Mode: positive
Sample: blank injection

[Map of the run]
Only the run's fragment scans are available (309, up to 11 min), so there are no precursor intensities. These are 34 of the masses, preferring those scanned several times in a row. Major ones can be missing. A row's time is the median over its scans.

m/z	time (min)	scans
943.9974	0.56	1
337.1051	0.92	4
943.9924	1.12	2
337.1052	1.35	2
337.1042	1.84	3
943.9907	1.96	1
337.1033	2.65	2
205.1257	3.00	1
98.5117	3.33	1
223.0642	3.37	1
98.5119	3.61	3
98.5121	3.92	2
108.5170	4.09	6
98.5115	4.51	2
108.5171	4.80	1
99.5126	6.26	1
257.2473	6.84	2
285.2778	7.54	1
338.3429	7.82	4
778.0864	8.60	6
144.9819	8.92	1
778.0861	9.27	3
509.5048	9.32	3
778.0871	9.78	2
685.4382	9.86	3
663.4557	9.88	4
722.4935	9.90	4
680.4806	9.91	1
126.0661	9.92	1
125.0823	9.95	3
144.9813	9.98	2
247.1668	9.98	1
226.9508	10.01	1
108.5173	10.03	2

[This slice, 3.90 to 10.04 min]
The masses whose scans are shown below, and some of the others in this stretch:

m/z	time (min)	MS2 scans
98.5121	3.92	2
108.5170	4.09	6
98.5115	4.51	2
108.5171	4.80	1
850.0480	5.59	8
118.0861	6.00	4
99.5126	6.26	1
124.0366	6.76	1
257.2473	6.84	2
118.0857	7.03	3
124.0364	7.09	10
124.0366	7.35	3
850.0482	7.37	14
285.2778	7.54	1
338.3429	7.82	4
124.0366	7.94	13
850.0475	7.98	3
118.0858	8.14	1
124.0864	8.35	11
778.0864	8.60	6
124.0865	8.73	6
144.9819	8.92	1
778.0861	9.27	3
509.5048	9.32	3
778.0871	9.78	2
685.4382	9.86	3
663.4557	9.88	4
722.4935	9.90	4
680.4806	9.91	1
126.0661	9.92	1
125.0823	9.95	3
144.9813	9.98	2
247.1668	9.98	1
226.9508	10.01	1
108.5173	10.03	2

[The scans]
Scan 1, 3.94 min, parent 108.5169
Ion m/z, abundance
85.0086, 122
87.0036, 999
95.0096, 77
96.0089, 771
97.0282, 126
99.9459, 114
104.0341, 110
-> No formula scored well. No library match.

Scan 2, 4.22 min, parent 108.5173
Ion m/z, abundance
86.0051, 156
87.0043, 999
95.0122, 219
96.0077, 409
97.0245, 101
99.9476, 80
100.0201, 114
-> No formula scored well. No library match.

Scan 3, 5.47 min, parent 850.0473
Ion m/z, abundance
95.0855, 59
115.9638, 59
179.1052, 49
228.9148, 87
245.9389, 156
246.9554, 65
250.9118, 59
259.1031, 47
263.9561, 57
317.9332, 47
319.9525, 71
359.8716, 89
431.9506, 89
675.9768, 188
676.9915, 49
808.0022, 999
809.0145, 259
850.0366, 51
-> Precursor loses C3H6 to 808.0022. Fragments with one fitting formula: 95.0855 C7H11+. No formula scored well. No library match.

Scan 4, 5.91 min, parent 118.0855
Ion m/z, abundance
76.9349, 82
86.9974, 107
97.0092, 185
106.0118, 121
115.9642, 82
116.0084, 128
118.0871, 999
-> Ion formula probably C5H12NO2+. A better scan would help confirm this.

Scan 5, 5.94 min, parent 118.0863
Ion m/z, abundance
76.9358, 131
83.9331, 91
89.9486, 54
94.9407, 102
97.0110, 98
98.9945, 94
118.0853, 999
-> Ion formula probably C5H12NO2+. A better scan would help confirm this.

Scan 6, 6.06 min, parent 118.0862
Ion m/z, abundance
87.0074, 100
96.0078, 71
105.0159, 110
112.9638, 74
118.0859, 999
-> The ion is C5H12NO2+.

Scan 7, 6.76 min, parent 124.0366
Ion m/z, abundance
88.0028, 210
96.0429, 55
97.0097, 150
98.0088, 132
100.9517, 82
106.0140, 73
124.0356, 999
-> Ion formula probably C4H7NNaO2+. A better scan would help confirm this.

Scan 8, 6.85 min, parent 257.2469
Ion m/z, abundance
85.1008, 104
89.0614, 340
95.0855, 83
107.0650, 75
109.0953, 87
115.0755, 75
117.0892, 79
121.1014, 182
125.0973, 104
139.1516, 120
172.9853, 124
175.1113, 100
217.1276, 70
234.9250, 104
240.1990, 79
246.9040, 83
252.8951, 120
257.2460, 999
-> The ion is C16H33O2+. A better scan would help confirm this.

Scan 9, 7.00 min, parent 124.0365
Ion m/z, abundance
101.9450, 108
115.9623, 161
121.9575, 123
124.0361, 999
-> Ion formula probably C4H7NNaO2+. A better scan would help confirm this.

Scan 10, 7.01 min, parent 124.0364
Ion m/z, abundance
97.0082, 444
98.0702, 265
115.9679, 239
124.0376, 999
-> Ion formula probably C4H7NNaO2+. A better scan would help confirm this.

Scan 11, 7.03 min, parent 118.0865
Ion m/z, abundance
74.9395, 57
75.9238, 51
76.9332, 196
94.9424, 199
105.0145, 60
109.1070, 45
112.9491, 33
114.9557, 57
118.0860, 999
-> Ion formula probably C5H12NO2+.

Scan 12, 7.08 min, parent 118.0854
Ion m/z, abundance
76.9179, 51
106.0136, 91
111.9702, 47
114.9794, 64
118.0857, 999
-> Ion formula probably C5H12NO2+. A better scan would help confirm this.

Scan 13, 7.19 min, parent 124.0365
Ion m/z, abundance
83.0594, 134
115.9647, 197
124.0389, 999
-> Ion formula probably C4H7NNaO2+. A better scan would help confirm this.

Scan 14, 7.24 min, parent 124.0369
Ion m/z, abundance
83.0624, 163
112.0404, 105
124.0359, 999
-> Ion formula probably C4H7NNaO2+. A better scan would help confirm this.

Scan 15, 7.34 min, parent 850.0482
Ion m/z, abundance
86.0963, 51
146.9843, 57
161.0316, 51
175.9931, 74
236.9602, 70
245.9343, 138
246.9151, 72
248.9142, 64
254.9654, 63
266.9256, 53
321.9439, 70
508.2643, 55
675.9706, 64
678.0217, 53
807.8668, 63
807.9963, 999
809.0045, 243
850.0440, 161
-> Precursor loses C3H6 to 807.9963. Fragments with one fitting formula: 86.0963 C5H12N+. No formula scored well. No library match.

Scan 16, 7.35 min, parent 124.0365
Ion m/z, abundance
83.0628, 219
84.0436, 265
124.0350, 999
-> Ion formula probably C4H7NNaO2+. A better scan would help confirm this.
Peak formulas, by exact mass: 84.0436 C4H6NO+
Possible structures for C4H7NO2 [M+Na]+ (probability): 2-aminocyclopropane-1-carboxylic acid, NC1CC1C(=O)O: 14%; other: 86%

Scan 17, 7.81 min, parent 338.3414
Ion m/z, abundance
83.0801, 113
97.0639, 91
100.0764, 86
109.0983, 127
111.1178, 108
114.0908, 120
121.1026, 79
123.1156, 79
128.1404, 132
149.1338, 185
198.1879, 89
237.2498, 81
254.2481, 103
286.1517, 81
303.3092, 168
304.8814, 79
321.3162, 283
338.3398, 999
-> Likely the lipid FA 22:1 amide (C22H43NO, [M+H]+).

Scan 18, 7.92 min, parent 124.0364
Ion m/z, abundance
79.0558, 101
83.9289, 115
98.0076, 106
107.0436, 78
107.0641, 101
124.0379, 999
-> Ion formula probably C4H7NNaO2+. A better scan would help confirm this.

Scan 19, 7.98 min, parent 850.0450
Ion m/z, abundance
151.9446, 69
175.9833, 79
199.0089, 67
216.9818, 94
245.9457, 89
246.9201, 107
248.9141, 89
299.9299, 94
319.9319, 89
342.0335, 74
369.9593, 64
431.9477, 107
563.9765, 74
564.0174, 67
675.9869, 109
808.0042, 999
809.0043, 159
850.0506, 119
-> No formula scored well. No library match.

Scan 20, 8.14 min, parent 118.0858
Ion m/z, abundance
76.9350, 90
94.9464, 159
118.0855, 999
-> Ion formula probably C5H12NO2+. A better scan would help confirm this.

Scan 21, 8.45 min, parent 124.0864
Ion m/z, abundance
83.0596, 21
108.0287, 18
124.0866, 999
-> The ion is C6H10N3+. A better scan would help confirm this.
Peak formulas, by exact mass: 124.0866 C6H10N3+ precursor; 83.0596 C4H7N2+

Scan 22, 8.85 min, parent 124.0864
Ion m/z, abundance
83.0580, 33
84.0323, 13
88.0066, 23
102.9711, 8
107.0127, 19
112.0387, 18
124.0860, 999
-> The ion is C6H10N3+. A better scan would help confirm this.

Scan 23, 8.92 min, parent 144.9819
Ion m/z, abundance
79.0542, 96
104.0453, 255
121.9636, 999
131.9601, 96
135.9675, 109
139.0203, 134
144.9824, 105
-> Ion formula probably C2H7ClO3P+. A better scan would help confirm this. Some main peaks are unassigned, so the spectrum may be mixed.

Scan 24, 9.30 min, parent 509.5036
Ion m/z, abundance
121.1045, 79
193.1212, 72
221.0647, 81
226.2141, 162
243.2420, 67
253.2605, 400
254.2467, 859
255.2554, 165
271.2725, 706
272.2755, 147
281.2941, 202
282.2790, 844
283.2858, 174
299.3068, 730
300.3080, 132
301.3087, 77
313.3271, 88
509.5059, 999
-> Likely N-[2-(tetradecanoylamino)ethyl]hexadecanamide, CCCCCCCCCCCCCCCC(=O)NCCNC(=O)CCCCCCCCCCCCC or a close isomer (C32H64N2O2, [M+H]+). Class: Fatty Acyls.
Peak formulas, by exact mass: 509.5059 C32H65N2O2+ precursor; 299.3068 C18H39N2O+; 282.2790 C18H36NO+; 281.2941 C18H37N2+; 271.2725 C16H35N2O+; 254.2467 C16H32NO+; 243.2420 C14H31N2O+; 193.1212 C12H17O2+

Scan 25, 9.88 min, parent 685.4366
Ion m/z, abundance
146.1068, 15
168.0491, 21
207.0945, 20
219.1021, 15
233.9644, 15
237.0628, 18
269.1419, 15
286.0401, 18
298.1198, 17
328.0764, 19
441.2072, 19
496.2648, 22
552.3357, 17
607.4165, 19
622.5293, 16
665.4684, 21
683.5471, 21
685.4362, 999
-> The ion is C42H63NaO4P+. This ion alone may not settle the call.

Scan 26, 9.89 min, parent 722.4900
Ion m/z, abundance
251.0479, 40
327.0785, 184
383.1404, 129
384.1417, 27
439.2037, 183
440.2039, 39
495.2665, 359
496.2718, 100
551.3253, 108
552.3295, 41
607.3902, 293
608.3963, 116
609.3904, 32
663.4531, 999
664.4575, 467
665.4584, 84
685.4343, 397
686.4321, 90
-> Ion formula probably C44H69NO5P+.
Peak formulas, by exact mass: 663.4531 C42H64O4P+; 607.3902 C38H56O4P+; 551.3253 C34H48O4P+; 495.2665 C30H40O4P+; 439.2037 C26H32O4P+

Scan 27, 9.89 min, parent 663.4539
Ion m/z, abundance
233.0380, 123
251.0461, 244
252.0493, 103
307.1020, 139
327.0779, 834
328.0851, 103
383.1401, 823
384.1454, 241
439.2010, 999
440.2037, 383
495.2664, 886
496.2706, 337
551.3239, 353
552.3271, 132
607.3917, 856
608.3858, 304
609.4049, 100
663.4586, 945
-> Tentative: Tris(2,4-di-tert-butylphenyl)phosphate (C42H63O4P, [M+H]+), CC(C)(C)c1ccc(OP(=O)(Oc2ccc(C(C)(C)C)cc2C(C)(C)C)Oc2ccc(C(C)(C)C)cc2C(C)(C)C)c(C(C)(C)C)c1, or a close isomer.
Peak formulas, by exact mass: 663.4586 C42H64O4P+ precursor; 607.3917 C38H56O4P+; 495.2664 C30H40O4P+; 439.2010 C26H32O4P+; 383.1401 C22H24O4P+; 328.0851 C18H17O4P+•

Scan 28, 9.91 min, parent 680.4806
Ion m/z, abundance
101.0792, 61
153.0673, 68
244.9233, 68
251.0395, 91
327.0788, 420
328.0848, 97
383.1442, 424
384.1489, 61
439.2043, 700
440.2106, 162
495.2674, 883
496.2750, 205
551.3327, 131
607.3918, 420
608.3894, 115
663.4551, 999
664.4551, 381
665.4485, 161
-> Elutes with scan 27, and together they fit one molecule, C42H63O4P, as [M+H]+ there and [M+NH4]+ here. Likely Tris(2,4-di-tert-butylphenyl)phosphate, CC(C)(C)c1ccc(OP(=O)(Oc2ccc(C(C)(C)C)cc2C(C)(C)C)Oc2ccc(C(C)(C)C)cc2C(C)(C)C)c(C(C)(C)C)c1 (C42H63O4P, [M+NH4]+). Class: Organic phosphoric acids and derivatives.
Peak formulas, by exact mass: 663.4551 C42H64O4P+; 608.3894 C37H55NO4P+; 607.3918 C38H56O4P+; 496.2750 C30H41O4P+•; 495.2674 C30H40O4P+; 439.2043 C26H32O4P+; 153.0673 C5H14O3P+
Possible structures for C42H63O4P [M+NH4]+ (probability): Tris(2,4-di-tert-butylphenyl)phosphate, CC(C)(C)c1ccc(OP(=O)(Oc2ccc(C(C)(C)C)cc2C(C)(C)C)Oc2ccc(C(C)(C)C)cc2C(C)(C)C)c(C(C)(C)C)c1: 82%; other: 18%

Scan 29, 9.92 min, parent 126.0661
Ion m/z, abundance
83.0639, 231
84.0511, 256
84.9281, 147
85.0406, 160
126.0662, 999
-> The ion is C5H8N3O+.

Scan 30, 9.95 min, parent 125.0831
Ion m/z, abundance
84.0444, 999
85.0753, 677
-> Ion formula probably C5H9N4+. A better scan would help confirm this.

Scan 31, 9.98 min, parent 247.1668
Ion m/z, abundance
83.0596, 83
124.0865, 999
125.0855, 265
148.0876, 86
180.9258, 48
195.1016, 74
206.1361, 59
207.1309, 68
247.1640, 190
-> Ion formula probably C12H19N6+.
Peak formulas, by exact mass: 247.1640 C12H19N6+ precursor; 148.0876 C8H10N3+; 124.0865 C6H10N3+; 83.0596 C4H7N2+

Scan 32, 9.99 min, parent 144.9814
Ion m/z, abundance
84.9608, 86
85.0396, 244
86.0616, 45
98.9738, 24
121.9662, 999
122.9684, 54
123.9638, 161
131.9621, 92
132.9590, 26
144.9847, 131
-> Likely inorganic or metal-containing ion.

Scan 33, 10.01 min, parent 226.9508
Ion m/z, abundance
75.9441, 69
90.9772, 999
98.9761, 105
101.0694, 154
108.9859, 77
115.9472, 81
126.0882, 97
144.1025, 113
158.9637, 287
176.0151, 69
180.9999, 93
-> Likely salt cluster ion. A better scan would help confirm this.

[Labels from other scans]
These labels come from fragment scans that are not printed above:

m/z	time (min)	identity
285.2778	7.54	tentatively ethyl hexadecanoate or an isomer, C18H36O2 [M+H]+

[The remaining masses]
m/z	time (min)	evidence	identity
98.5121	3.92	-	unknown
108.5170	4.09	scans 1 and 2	unknown
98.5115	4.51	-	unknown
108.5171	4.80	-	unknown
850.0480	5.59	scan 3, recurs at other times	unknown (perhaps background, or a peak's tail)
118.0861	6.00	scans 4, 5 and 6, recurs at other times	tentatively C5H12NO2+ (perhaps background, or a peak's tail)
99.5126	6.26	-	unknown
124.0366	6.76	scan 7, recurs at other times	tentatively C4H7NNaO2+ (perhaps background, or a peak's tail)
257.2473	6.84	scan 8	probably C16H33O2+
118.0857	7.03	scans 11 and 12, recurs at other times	tentatively C5H12NO2+ (perhaps background, or a peak's tail)
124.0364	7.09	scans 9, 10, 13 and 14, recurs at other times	tentatively C4H7NNaO2+ (perhaps background, or a peak's tail)
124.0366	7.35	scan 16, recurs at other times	tentatively C4H7NNaO2+ (perhaps background, or a peak's tail)
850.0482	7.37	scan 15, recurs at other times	unknown (perhaps background, or a peak's tail)
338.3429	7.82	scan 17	likely FA 22:1 amide, C22H43NO [M+H]+, usually a lab contaminant
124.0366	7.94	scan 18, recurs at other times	tentatively C4H7NNaO2+ (perhaps background, or a peak's tail)
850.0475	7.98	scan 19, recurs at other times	unknown (perhaps background, or a peak's tail)
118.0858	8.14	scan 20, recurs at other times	tentatively C5H12NO2+ (perhaps background, or a peak's tail)
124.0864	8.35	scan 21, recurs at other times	probably C6H10N3+ (perhaps background, or a peak's tail)
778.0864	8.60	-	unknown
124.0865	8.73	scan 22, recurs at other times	probably C6H10N3+ (perhaps background, or a peak's tail)
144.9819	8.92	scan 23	tentatively C2H7ClO3P+ (the spectrum may be mixed)
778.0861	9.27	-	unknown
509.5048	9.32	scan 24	likely N-[2-(tetradecanoylamino)ethyl]hexadecanamide or an isomer, C32H64N2O2 [M+H]+, usually a lab contaminant
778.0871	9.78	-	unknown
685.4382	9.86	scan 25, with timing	probably [M+Na]+ of the molecule that gives 680.4806 (likely Tris(2,4-di-tert-butylphenyl)phosphate), usually a lab contaminant
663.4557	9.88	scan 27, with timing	probably [M+H]+ of the molecule that gives 680.4806 (likely Tris(2,4-di-tert-butylphenyl)phosphate), usually a lab contaminant
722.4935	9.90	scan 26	tentatively C44H69NO5P+
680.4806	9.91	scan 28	likely Tris(2,4-di-tert-butylphenyl)phosphate, C42H63O4P [M+NH4]+, usually a lab contaminant
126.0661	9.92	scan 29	probably C5H8N3O+
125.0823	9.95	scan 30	tentatively C5H9N4+
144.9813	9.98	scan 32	probably an inorganic or metal-containing ion
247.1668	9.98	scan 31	tentatively C12H19N6+
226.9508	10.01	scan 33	probably a salt cluster ion
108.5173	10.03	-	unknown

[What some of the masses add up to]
- At 9.91 min, 3 masses probably come from one molecule, likely Tris(2,4-di-tert-butylphenyl)phosphate (C42H63O4P), usually a lab contaminant: 680.4806 [M+NH4]+, 663.4557 [M+H]+ and 685.4382 [M+Na]+.